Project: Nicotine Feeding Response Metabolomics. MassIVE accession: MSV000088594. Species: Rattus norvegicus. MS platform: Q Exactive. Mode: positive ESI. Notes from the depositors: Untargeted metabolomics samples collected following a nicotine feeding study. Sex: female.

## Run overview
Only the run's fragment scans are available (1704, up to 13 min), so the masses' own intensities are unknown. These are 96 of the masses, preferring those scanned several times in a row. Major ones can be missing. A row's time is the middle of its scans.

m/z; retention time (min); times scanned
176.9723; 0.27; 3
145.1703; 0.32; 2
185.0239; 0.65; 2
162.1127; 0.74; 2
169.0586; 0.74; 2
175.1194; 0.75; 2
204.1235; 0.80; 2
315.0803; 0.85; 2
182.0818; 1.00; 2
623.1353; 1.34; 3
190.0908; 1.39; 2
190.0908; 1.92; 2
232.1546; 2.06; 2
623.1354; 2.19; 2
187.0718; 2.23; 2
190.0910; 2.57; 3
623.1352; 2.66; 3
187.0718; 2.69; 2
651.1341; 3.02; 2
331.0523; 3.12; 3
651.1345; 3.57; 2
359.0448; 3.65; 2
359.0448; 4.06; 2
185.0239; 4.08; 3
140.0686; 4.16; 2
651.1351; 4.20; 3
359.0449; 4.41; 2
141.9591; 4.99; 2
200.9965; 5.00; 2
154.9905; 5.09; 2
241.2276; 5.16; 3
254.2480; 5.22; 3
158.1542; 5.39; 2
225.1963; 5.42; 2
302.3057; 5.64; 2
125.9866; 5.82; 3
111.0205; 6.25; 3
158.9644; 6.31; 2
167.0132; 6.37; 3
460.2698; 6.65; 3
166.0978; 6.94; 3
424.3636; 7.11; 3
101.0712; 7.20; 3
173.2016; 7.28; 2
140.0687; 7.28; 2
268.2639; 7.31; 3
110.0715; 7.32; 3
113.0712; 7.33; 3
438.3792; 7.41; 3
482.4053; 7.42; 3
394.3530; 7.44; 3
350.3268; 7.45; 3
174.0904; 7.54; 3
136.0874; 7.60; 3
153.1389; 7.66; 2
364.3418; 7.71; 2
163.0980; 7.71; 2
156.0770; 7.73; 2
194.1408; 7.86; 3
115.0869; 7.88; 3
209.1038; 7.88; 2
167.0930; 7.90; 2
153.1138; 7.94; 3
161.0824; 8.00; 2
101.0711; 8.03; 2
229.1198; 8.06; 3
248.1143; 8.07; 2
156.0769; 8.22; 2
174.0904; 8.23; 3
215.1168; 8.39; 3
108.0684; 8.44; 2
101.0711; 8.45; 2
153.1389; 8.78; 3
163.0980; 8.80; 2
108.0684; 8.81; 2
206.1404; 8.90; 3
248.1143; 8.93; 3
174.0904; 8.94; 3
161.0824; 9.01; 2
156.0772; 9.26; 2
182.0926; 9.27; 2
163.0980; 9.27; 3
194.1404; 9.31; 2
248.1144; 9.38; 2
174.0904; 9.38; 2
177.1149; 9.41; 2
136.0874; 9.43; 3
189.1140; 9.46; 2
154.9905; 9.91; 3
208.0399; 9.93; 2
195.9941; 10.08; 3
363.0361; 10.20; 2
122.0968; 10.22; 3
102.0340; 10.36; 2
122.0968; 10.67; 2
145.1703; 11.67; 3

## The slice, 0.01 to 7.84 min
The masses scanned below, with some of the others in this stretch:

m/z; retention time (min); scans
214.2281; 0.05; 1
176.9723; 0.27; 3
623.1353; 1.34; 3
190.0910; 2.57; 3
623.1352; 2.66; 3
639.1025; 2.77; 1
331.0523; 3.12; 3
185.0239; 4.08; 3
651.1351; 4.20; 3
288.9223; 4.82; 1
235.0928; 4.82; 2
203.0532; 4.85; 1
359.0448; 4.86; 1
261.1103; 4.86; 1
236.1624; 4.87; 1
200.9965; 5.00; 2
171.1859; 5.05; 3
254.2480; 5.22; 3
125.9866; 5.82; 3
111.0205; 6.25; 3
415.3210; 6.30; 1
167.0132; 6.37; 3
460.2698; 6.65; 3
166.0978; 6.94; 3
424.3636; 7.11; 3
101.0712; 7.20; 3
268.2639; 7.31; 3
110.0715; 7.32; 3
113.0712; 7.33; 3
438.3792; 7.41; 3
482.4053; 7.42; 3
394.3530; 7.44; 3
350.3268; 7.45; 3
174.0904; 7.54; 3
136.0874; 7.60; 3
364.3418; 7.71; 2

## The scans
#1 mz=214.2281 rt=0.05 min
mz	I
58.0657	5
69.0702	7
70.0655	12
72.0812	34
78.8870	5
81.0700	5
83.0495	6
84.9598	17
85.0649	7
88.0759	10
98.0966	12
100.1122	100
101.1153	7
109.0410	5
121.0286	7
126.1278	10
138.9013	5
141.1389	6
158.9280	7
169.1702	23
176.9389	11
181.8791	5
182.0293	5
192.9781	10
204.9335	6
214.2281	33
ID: Ion C12H28N3+, likely [M+H]+ of C12H27N3; structure open. Class: Organonitrogen compounds.
Assigned peaks: 214.2281 C12H28N3+ (precursor) | 169.1702 C10H21N2+ (C2H7N lost) | 141.1389 C8H17N2+ (C4H11N lost) | 126.1278 C8H16N+ (C4H12N2 lost) | 100.1122 C6H14N+ | 98.0966 C6H12N+ | 81.0700 C6H9+ | 72.0812 C4H10N+ | 70.0655 C4H8N+ | 69.0702 C5H9+ | 58.0657 C3H8N+

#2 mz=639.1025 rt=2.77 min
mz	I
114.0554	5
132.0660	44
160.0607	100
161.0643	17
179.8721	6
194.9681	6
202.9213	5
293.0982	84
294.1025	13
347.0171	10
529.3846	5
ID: By mass alone: 132.0660 C5H10NO3+, 114.0554 C5H8NO2+.

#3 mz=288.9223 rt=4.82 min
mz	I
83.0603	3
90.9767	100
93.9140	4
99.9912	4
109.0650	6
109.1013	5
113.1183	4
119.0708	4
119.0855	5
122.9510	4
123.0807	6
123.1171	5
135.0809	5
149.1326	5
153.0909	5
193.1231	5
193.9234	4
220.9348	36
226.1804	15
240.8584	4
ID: No confident match or formula.

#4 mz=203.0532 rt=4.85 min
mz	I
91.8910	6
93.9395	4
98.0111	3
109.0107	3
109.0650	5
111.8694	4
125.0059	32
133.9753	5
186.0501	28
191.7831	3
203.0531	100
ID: [M+H]+ of C12H10OS, probably Diphenylsulfoxide, [O-][S+](c1ccccc1)c1ccccc1.
Candidates for C12H10OS [M+H]+, with the chance of each: Diphenylsulfoxide, [O-][S+](c1ccccc1)c1ccccc1 (0.72) | other (0.28)
Assigned peaks: 203.0531 C12H11OS+ (precursor) | 186.0501 C12H10S+• | 125.0059 C6H5OS+ (C6H6 lost) | 109.0107 C6H5S+ (C6H6O lost)

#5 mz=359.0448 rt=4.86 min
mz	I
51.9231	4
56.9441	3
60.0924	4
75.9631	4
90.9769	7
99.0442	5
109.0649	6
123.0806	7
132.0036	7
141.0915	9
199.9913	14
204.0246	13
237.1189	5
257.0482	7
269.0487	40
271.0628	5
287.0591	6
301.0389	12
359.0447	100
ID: By mass alone: 141.0915 C8H13O2+, 123.0806 C8H11O+, 109.0649 C7H9O+, 99.0442 C5H7O2+.

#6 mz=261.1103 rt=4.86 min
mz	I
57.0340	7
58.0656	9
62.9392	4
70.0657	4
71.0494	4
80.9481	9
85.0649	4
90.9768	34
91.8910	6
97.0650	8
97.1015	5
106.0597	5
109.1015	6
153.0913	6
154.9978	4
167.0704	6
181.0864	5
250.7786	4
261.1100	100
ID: By mass alone: 109.1015 C8H13+, 97.1015 C7H13+, 97.0650 C6H9O+, 85.0649 C5H9O+, 71.0494 C4H7O+, 70.0657 C4H8N+, 58.0656 C3H8N+, 57.0340 C3H5O+.

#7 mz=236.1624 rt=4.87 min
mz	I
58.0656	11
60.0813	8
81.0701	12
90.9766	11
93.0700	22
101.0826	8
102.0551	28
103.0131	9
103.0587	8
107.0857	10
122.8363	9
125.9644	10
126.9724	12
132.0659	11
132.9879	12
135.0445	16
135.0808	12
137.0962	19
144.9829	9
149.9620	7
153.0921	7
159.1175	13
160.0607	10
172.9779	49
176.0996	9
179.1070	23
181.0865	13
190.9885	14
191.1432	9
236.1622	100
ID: Ion formula C12H23NNaO2+; adduct and structure open. This ion alone may not settle the call.

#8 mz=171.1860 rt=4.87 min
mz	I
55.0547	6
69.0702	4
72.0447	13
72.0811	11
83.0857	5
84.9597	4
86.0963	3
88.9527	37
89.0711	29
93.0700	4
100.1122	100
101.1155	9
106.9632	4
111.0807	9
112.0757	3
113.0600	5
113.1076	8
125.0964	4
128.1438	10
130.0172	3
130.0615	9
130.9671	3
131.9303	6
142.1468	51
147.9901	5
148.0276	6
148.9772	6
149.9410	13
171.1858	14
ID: Ion C10H23N2+, likely [M+H]+ of C10H22N2; structure open.
Candidates for C10H22N2 [M+H]+, with the chance of each: N,N,N',N'-tetraethylethene-1,2-diamine, CCN(C=CN(CC)CC)CC (0.15) | other (0.85)
Assigned peaks: 171.1858 C10H23N2+ (precursor) | 128.1438 C8H18N+ (C2H5N lost) | 113.1076 C6H13N2+ (C4H10 lost) | 100.1122 C6H14N+ (C4H9N lost) | 93.0700 C7H9+ | 83.0857 C6H11+ (C4H12N2 lost) | 72.0811 C4H10N+ (C6H13N lost) | 55.0547 C4H7+

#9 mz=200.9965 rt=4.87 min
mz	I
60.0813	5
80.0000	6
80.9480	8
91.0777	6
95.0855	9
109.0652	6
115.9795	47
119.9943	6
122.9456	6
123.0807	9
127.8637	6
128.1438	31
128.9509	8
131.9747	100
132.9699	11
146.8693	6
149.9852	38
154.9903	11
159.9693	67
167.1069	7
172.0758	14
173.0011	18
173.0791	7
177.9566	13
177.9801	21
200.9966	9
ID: Likely inorganic or metal-containing ion.

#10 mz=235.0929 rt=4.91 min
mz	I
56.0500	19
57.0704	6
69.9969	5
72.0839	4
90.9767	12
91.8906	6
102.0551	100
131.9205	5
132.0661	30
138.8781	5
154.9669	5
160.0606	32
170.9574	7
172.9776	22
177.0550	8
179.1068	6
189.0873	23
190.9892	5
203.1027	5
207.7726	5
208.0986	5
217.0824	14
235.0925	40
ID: [M+H]+ of C8H14N2O6; best candidate, uncertain: Ethylenediaminetriacetic acid, O=C(O)CNCCN(CC(=O)O)CC(=O)O.
Candidates for C8H14N2O6 [M+H]+, with the chance of each: Ethylenediaminetriacetic acid, O=C(O)CNCCN(CC(=O)O)CC(=O)O (0.67) | other (0.33)
Assigned peaks: 235.0925 C8H15N2O6+ (precursor) | 217.0824 C8H13N2O5+ (H2O lost) | 189.0873 C7H13N2O4+ (CH2O2 lost) | 160.0606 C6H10NO4+ (C2H5NO2 lost) | 132.0661 C5H10NO3+ | 102.0551 C4H8NO2+ | 57.0704 C4H9+ | 56.0500 C3H6N+

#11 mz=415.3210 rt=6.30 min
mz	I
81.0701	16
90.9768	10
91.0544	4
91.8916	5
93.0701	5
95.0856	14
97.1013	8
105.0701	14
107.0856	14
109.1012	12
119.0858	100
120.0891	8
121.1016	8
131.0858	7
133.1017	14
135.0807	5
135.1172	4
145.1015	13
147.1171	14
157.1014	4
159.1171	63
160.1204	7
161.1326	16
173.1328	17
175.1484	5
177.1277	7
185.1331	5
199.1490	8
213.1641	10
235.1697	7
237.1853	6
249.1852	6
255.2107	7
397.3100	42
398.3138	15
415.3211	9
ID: Tentatively trihydroxycholestanoic acid, CC(CCCC(C)C1CCC2C3C(O)CC4CC(O)CCC4(C)C3CC(O)C12C)C(=O)O or a related isomer (C27H46O5, [M+H-2H2O]+).
Candidates for C27H46O5 [M+H-2H2O]+, with the chance of each: trihydroxycholestanoic acid, CC(CCCC(C)C1CCC2C3C(O)CC4CC(O)CCC4(C)C3CC(O)C12C)C(=O)O (0.16) | CCC1C(O)C2C(CC(O)C3(C)C(C(C)CC(C)C(=O)O)CCC23)C2(C)CCC(O)CC12 (0.03) | other (0.81)
Assigned peaks: 415.3211 C27H43O3+ (precursor) | 397.3100 C27H41O2+ (H2O lost) | 255.2107 C19H27+ | 249.1852 C16H25O2+ | 237.1853 C15H25O2+ | 235.1697 C15H23O2+ | 213.1641 C16H21+ | 199.1490 C15H19+ | 185.1331 C14H17+ | 177.1277 C12H17O+ | 175.1484 C13H19+ | 173.1328 C13H17+ | 161.1326 C12H17+ | 159.1171 C12H15+ | 157.1014 C12H13+ | 147.1171 C11H15+ | 145.1015 C11H13+ | 135.1172 C10H15+ | 135.0807 C9H11O+ | 133.1017 C10H13+ | 131.0858 C10H11+ | 121.1016 C9H13+ | 119.0858 C9H11+ | 109.1012 C8H13+ | 107.0856 C8H11+ | 105.0701 C8H9+ | 97.1013 C7H13+ | 95.0856 C7H11+ | 93.0701 C7H9+ | 91.0544 C7H7+ | 81.0701 C6H9+

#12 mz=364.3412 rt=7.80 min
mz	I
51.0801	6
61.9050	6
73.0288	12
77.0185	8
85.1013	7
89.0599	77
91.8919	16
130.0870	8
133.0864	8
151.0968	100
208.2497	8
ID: Tentatively 2-[2-(2-tetradecoxyethoxy)ethoxy]ethanol, CCCCCCCCCCCCCCOCCOCCOCCO or a related isomer (C20H42O4, [M+NH4]+).
Assigned peaks: 151.0968 C6H15O4+ | 85.1013 C6H13+ | 73.0288 C3H5O2+

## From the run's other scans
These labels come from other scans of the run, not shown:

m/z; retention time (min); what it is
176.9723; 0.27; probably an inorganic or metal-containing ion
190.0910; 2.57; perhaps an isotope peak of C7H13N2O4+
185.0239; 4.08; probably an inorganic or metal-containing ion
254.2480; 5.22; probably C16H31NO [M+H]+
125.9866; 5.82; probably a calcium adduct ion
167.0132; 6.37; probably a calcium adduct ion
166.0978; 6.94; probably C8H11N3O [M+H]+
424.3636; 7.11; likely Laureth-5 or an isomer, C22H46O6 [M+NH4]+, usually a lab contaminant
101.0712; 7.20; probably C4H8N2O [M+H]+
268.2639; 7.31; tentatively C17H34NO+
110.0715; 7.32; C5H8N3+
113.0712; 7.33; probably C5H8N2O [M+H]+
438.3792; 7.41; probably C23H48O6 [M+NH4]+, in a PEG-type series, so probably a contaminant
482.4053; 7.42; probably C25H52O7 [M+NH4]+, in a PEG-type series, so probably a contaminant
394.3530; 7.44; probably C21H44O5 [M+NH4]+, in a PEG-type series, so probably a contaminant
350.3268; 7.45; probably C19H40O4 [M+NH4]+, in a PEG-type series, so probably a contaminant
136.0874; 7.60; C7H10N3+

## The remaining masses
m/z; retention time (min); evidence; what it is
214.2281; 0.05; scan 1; probably C12H27N3 [M+H]+
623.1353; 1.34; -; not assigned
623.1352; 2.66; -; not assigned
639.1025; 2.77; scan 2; not assigned
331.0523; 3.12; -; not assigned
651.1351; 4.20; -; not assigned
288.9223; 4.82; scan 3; not assigned
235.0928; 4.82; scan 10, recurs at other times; tentatively Ethylenediaminetriacetic acid, C8H14N2O6 [M+H]+ (perhaps background, or a peak's tail)
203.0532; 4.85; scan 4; likely Diphenylsulfoxide, C12H10OS [M+H]+, usually a lab contaminant
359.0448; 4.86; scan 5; not assigned
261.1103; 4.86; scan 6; not assigned
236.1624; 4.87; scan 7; probably C12H23NNaO2+
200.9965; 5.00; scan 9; probably an inorganic or metal-containing ion
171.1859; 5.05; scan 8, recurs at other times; probably C10H22N2 [M+H]+ (perhaps background, or a peak's tail)
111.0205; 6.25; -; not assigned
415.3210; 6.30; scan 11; tentatively trihydroxycholestanoic acid or an isomer, C27H46O5 [M+H-2H2O]+
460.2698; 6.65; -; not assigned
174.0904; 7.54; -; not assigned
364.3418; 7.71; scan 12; tentatively 2-[2-(2-tetradecoxyethoxy)ethoxy]ethanol or an isomer, C20H42O4 [M+NH4]+, usually a lab contaminant